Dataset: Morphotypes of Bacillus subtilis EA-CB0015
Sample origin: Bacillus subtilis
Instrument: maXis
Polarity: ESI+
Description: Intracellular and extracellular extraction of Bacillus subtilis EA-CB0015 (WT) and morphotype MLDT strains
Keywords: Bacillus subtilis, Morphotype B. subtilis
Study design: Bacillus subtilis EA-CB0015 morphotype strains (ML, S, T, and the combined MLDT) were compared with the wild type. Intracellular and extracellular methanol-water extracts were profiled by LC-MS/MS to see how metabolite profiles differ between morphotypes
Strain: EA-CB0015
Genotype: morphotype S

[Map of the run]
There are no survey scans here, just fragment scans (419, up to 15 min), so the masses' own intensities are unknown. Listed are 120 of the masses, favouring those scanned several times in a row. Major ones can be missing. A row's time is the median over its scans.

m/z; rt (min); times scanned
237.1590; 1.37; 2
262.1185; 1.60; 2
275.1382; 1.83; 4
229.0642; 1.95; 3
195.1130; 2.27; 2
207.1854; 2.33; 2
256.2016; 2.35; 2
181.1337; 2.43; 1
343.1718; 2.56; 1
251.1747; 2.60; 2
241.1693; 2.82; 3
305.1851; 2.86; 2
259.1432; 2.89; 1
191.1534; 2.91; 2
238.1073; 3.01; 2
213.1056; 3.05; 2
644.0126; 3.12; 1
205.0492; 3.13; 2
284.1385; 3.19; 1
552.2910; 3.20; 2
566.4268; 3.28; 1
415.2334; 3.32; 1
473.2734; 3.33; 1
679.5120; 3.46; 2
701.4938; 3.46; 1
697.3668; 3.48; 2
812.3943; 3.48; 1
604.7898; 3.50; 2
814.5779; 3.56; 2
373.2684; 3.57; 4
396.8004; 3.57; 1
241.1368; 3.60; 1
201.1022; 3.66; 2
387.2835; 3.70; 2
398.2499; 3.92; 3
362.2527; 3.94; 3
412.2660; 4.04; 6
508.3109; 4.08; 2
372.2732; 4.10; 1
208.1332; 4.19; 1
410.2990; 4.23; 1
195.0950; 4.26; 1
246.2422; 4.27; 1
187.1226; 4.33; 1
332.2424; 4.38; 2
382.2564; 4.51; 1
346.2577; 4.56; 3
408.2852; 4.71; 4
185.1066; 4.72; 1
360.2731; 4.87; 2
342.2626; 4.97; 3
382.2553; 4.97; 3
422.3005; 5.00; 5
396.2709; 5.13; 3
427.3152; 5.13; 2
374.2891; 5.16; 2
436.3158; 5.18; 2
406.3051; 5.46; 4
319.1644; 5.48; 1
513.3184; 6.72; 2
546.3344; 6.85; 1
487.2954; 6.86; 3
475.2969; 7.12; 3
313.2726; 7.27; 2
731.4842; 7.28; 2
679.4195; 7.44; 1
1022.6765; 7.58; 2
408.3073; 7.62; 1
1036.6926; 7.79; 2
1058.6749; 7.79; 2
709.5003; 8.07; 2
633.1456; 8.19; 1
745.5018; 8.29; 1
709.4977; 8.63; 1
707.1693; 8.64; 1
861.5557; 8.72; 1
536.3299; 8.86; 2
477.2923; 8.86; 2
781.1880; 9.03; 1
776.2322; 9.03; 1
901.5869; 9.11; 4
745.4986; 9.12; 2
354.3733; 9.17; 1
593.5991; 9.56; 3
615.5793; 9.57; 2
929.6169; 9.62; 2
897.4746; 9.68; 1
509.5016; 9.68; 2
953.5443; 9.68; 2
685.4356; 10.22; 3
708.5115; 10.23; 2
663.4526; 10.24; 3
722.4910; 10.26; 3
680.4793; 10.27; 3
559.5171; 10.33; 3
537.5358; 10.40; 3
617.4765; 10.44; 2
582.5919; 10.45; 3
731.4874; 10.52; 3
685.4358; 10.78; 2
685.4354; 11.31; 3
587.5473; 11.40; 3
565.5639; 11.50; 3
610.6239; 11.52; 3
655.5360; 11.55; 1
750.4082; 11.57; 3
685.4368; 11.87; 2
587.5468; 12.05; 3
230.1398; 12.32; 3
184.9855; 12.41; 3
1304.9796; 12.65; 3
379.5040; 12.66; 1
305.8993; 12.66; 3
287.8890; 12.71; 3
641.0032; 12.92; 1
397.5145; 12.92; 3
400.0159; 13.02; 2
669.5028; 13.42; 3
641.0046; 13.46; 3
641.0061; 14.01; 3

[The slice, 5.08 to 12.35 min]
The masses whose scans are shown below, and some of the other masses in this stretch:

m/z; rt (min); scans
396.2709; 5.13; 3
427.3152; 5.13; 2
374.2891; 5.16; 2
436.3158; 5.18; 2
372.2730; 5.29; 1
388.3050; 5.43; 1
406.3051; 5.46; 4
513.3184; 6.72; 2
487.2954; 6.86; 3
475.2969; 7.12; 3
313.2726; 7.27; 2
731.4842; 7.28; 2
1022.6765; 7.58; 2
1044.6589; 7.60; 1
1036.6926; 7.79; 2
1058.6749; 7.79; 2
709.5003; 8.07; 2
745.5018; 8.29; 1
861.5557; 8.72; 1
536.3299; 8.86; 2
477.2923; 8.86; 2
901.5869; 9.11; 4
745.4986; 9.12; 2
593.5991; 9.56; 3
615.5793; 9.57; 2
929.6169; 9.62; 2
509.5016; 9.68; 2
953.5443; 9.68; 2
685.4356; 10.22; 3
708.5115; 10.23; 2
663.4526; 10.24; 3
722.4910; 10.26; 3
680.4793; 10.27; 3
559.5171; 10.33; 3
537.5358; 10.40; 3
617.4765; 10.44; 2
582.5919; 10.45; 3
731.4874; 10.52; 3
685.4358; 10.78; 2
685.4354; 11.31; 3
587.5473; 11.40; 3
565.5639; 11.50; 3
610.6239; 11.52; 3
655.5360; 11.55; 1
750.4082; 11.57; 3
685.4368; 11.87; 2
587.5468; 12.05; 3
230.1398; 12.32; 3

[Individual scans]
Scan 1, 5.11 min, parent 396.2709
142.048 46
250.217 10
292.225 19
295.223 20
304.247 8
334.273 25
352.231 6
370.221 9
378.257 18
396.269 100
Fragments: 334.273 C19H37NNaO2+, 295.223 C16H32NaO3+, 292.225 C16H31NNaO2+, 142.048 C4H9NNaO3+. The ion is C20H39NNaO5+. (p = 0.98)

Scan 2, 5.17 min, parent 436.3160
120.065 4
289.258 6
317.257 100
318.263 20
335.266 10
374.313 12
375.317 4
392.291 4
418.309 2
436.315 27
Ranked ion formulas (unconfirmed): C24H42N3O4+, score 0.72. The first would be C24H41N3O4 as [M+H]+. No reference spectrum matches.

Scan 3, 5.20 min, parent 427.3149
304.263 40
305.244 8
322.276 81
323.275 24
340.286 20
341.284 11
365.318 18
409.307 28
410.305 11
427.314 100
Neutral losses: H2O to 409.307. Ranked ion formulas (unconfirmed): C23H43N2O5+, score 0.76. The first would be C23H42N2O5 as [M+H]+. Assuming C23H43N2O5+: assigned ions: 409.307 C23H41N2O4+, 340.286 C20H38NO3+, 322.276 C20H36NO2+, 304.263 C20H34NO+. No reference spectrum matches.

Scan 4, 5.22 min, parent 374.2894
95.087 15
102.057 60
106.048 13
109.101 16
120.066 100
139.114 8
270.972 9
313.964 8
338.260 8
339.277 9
Assigned ions: 120.066 C4H10NO3+, 109.101 C8H13+. Ion C20H40NO5+, likely [M+H]+ of C20H39NO5; structure open. (p = 0.82)

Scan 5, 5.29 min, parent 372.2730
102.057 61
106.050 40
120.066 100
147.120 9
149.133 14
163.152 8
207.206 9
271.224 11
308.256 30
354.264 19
Neutral losses: H2O to 354.264. Assigned product ions: 120.066 C4H10NO3+, 102.057 C4H8NO2+. Ion C20H38NO5+, likely [M+H]+ of C20H37NO5; structure open. (p = 0.89).
Chance of each structure for C20H37NO5 [M+H]+:
  CCCCCCCCC(=O)CCCCCCC(=O)NC(C(=O)O)C(C)O (in silico), p=13%
  not listed, p=87%

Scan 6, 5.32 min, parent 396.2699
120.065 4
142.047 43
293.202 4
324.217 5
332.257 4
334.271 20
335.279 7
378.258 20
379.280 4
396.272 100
Comes out with scan 4, and together they fit one molecule, C20H39NO5, as [M+H]+ there and [M+Na]+ here. That would make the ion C20H39NNaO5+.

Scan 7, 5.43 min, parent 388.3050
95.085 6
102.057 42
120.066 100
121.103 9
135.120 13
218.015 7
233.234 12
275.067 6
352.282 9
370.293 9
Ranked ion formulas (unconfirmed): C21H42NO5+, score 0.85. The first would be C21H41NO5 as [M+H]+. Assuming C21H42NO5+: fragments: 120.066 C4H10NO3+, 102.057 C4H8NO2+. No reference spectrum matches.

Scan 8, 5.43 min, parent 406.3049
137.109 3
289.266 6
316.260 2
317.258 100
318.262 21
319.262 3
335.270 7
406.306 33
Ranked ion formulas (unconfirmed): C23H40N3O3+, score 0.63. The first would be C23H39N3O3 as [M+H]+. Assuming C23H40N3O3+: fragment formulas: 335.270 C20H35N2O2+, 317.258 C20H33N2O+, 289.266 C19H33N2+. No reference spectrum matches.

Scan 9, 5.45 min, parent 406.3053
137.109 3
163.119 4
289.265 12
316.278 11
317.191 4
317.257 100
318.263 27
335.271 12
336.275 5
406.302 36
Ranked ion formulas (unconfirmed): C23H40N3O3+, score 0.21; C21H45NO4P+, score 0.13. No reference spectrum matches.

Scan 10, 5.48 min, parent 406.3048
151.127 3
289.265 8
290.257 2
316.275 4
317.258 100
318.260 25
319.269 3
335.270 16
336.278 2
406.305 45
Ranked ion formulas (unconfirmed): C23H40N3O3+, score 0.21. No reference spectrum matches.

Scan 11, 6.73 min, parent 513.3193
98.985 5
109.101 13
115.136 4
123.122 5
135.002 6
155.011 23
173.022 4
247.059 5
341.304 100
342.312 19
Assigned product ions: 341.304 C21H41O3+, 155.011 C3H8O5P+, 109.101 C8H13+. Likely the lipid LPG 18:0 (C24H49O9P, [M+H]+). (p = 0.71)

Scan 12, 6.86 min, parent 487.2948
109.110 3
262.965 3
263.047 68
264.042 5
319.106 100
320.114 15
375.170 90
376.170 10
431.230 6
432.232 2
Best ion formula, uncertain: C29H44O4P+. This scan alone may not settle the call. (p = 0.83)

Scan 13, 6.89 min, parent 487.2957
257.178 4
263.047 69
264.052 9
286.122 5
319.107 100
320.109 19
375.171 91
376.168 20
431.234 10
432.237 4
Neutral losses: C4H8 to 431.234. Best ion formula, uncertain: C29H44O4P+. This scan alone may not settle the call. (p = 0.83)

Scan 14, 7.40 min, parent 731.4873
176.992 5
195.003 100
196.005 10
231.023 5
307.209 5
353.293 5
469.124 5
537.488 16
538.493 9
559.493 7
Ion C37H73NaO10P+, likely [M+Na]+ of C37H73O10P; structure open. (p = 0.92)

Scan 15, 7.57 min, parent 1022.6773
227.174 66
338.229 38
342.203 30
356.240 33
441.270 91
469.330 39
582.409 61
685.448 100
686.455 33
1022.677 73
Formula C52H91N7O13, ion [M+H]+. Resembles Surfactin B (CC(C)CCCCCCCCC1CC(=O)NC(CCC(=O)O)C(=O)NC(CC(C)C)C(=O)NC(CC(C)C)C(=O)NC(C(C)C)C(=O)NC(CC(=O)O)C(=O)NC(CC(C)C)C(=O)NC(CC(C)C)C(=O)O1) but not peak for peak; possibly an isomer. The spectrum does not place double bonds or branches.

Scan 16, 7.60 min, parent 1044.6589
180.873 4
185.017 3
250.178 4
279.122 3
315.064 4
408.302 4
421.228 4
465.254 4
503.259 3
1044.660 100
Appears at about the same time as scan 15, and together they fit one molecule, C52H91N7O13, as [M+H]+ there and [M+Na]+ here. Likely Surfactin B, CC(C)CCCCCCCCC1CC(=O)NC(CCC(=O)O)C(=O)NC(CC(C)C)C(=O)NC(CC(C)C)C(=O)NC(C(C)C)C(=O)NC(CC(=O)O)C(=O)NC(CC(C)C)C(=O)NC(CC(C)C)C(=O)O1 or a close isomer (C52H91N7O13, [M+Na]+). This scan alone may not settle the call. (p = 0.76).
Chance of each structure for C52H91N7O13 [M+Na]+:
  Surfactin B, CC(C)CCCCCCCCC1CC(=O)NC(CCC(=O)O)C(=O)NC(CC(C)C)C(=O)NC(CC(C)C)C(=O)NC(C(C)C)C(=O)NC(CC(=O)O)C(=O)NC(CC(C)C)C(=O)NC(CC(C)C)C(=O)O1, p=20%
  Surfactin, CCCCCCCCCCCC1CC(=O)NC(CCC(=O)O)C(=O)NC(CC(C)C)C(=O)NC(CC(C)C)C(=O)NC(C(C)C)C(=O)NC(CC(=O)O)C(=O)NC(CC(C)C)C(=O)NC(CC(C)C)C(=O)O1, p=3%
  not listed, p=77%

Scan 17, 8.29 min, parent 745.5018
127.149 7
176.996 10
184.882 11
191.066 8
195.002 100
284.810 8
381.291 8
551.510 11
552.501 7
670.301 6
Ion C38H75NaO10P+, likely [M+Na]+ of C38H75O10P; structure open. (p = 0.80)

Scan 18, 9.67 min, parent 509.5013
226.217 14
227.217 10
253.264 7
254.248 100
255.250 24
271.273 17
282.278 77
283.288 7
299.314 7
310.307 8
Ion C32H65N2O2+, likely [M+H]+ of C32H64N2O2; structure open. (p = 0.93).
Chance of each structure for C32H64N2O2 [M+H]+:
  N-[2-(tetradecanoylamino)ethyl]hexadecanamide, CCCCCCCCCCCCCCCC(=O)NCCNC(=O)CCCCCCCCCCCCC, p=50%
  not listed, p=50%

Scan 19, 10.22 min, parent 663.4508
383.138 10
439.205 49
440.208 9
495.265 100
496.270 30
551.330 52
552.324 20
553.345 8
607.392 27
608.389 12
Assigned product ions: 607.392 C38H56O4P+, 551.330 C34H48O4P+, 495.265 C30H40O4P+, 439.205 C26H32O4P+. Tris(2,4-di-tert-butylphenyl)phosphate, C42H63O4P, [M+H]+, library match (level 2). SMILES c1c(C(C)(C)C)ccc(OP(=O)(Oc2ccc(C(C)(C)C)cc2C(C)(C)C)Oc2ccc(C(C)(C)C)cc2C(C)(C)C)c1C(C)(C)C

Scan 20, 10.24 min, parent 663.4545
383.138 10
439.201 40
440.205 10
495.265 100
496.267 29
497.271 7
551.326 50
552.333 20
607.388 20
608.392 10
Tris(2,4-di-tert-butylphenyl)phosphate, C42H63O4P, [M+H]+, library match (level 2). SMILES CC(C)(C)c1ccc(OP(=O)(Oc2ccc(C(C)(C)C)cc2C(C)(C)C)Oc2ccc(C(C)(C)C)cc2C(C)(C)C)c(C(C)(C)C)c1

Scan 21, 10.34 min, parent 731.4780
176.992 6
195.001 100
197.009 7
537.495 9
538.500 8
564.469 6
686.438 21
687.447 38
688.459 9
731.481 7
Best ion formula, uncertain: C37H73NaO10P+.

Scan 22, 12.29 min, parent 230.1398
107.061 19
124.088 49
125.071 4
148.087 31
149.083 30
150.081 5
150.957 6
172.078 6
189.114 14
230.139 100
Assigned product ions: 149.083 C7H9N4+, 148.087 C8H10N3+, 124.088 C6H10N3+, 107.061 C6H7N2+. The ion is C12H16N5+. (p = 1.00)

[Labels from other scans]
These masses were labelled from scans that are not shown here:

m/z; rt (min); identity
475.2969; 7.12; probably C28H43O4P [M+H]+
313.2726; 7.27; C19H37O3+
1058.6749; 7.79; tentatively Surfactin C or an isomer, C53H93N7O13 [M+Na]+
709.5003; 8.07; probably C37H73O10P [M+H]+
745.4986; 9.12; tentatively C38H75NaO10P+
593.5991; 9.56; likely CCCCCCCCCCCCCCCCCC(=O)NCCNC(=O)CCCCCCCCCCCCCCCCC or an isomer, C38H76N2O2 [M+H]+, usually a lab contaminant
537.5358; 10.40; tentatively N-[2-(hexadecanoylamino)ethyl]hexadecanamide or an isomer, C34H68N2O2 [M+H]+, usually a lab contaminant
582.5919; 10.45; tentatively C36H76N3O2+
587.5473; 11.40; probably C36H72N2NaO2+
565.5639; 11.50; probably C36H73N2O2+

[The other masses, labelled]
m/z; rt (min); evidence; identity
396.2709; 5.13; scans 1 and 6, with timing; probably [M+Na]+ of the molecule that gives 374.2891 (C20H39NO5)
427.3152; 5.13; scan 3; no label
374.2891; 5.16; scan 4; probably C20H39NO5 [M+H]+
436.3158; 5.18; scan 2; no label
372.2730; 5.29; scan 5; probably C20H37NO5 [M+H]+
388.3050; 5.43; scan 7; no label
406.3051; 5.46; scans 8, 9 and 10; no label
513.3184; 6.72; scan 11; likely LPG 18:0, C24H49O9P [M+H]+
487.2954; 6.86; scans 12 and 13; tentatively C29H44O4P+
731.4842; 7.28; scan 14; probably C37H73O10P [M+Na]+
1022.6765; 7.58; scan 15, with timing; probably [M+H]+ of the molecule that gives 1044.6589 (likely Surfactin B or an isomer)
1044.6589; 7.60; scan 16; likely Surfactin B or an isomer, C52H91N7O13 [M+Na]+
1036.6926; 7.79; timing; probably [M+H]+ of the molecule that gives 1058.6749 (tentatively Surfactin C or an isomer)
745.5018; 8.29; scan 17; probably C38H75O10P [M+Na]+
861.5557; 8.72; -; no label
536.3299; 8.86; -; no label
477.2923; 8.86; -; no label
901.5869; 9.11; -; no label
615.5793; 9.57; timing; probably [M+Na]+ of the molecule that gives 593.5991 (C38H76N2O2), usually a lab contaminant
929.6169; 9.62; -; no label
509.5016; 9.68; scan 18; probably C32H64N2O2 [M+H]+
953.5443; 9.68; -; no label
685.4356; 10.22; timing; probably [M+Na]+ of the molecule that gives 663.4526 (putatively Tris(2,4-di-tert-butylphenyl)phosphate), usually a lab contaminant
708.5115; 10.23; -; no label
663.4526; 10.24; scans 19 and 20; putatively Tris(2,4-di-tert-butylphenyl)phosphate, C42H63O4P [M+H]+, usually a lab contaminant
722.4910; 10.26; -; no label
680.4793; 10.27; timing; probably [M+NH4]+ of the molecule that gives 663.4526 (putatively Tris(2,4-di-tert-butylphenyl)phosphate), usually a lab contaminant
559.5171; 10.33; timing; probably [M+Na]+ of the molecule that gives 537.5358 (tentatively N-[2-(hexadecanoylamino)ethyl]hexadecanamide or an isomer), usually a lab contaminant
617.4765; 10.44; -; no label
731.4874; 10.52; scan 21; tentatively C37H73NaO10P+
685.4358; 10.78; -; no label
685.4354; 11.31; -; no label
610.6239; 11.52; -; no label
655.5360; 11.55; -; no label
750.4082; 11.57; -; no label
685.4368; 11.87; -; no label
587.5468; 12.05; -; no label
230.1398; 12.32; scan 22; C12H16N5+

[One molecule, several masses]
- At 5.16 min, 2 masses probably come from one molecule, C20H39NO5: 374.2891 [M+H]+ and 396.2709 [M+Na]+.
- At 7.60 min, 2 masses probably come from one molecule, likely Surfactin B or an isomer (C52H91N7O13): 1044.6589 [M+Na]+ and 1022.6765 [M+H]+.
- At 7.79 min, 2 masses probably come from one molecule, tentatively Surfactin C or an isomer (C53H93N7O13): 1058.6749 [M+Na]+ and 1036.6926 [M+H]+.
- At 9.56 min, 2 masses probably come from one molecule, likely CCCCCCCCCCCCCCCCCC(=O)NCCNC(=O)CCCCCCCCCCCCCCCCC or an isomer (C38H76N2O2), usually a lab contaminant: 593.5991 [M+H]+ and 615.5793 [M+Na]+.
- At 10.24 min, 3 masses probably come from one molecule, putatively Tris(2,4-di-tert-butylphenyl)phosphate (C42H63O4P), usually a lab contaminant: 663.4526 [M+H]+, 685.4356 [M+Na]+ and 680.4793 [M+NH4]+.
- At 10.40 min, 2 masses probably come from one molecule, tentatively N-[2-(hexadecanoylamino)ethyl]hexadecanamide or an isomer (C34H68N2O2), usually a lab contaminant: 537.5358 [M+H]+ and 559.5171 [M+Na]+.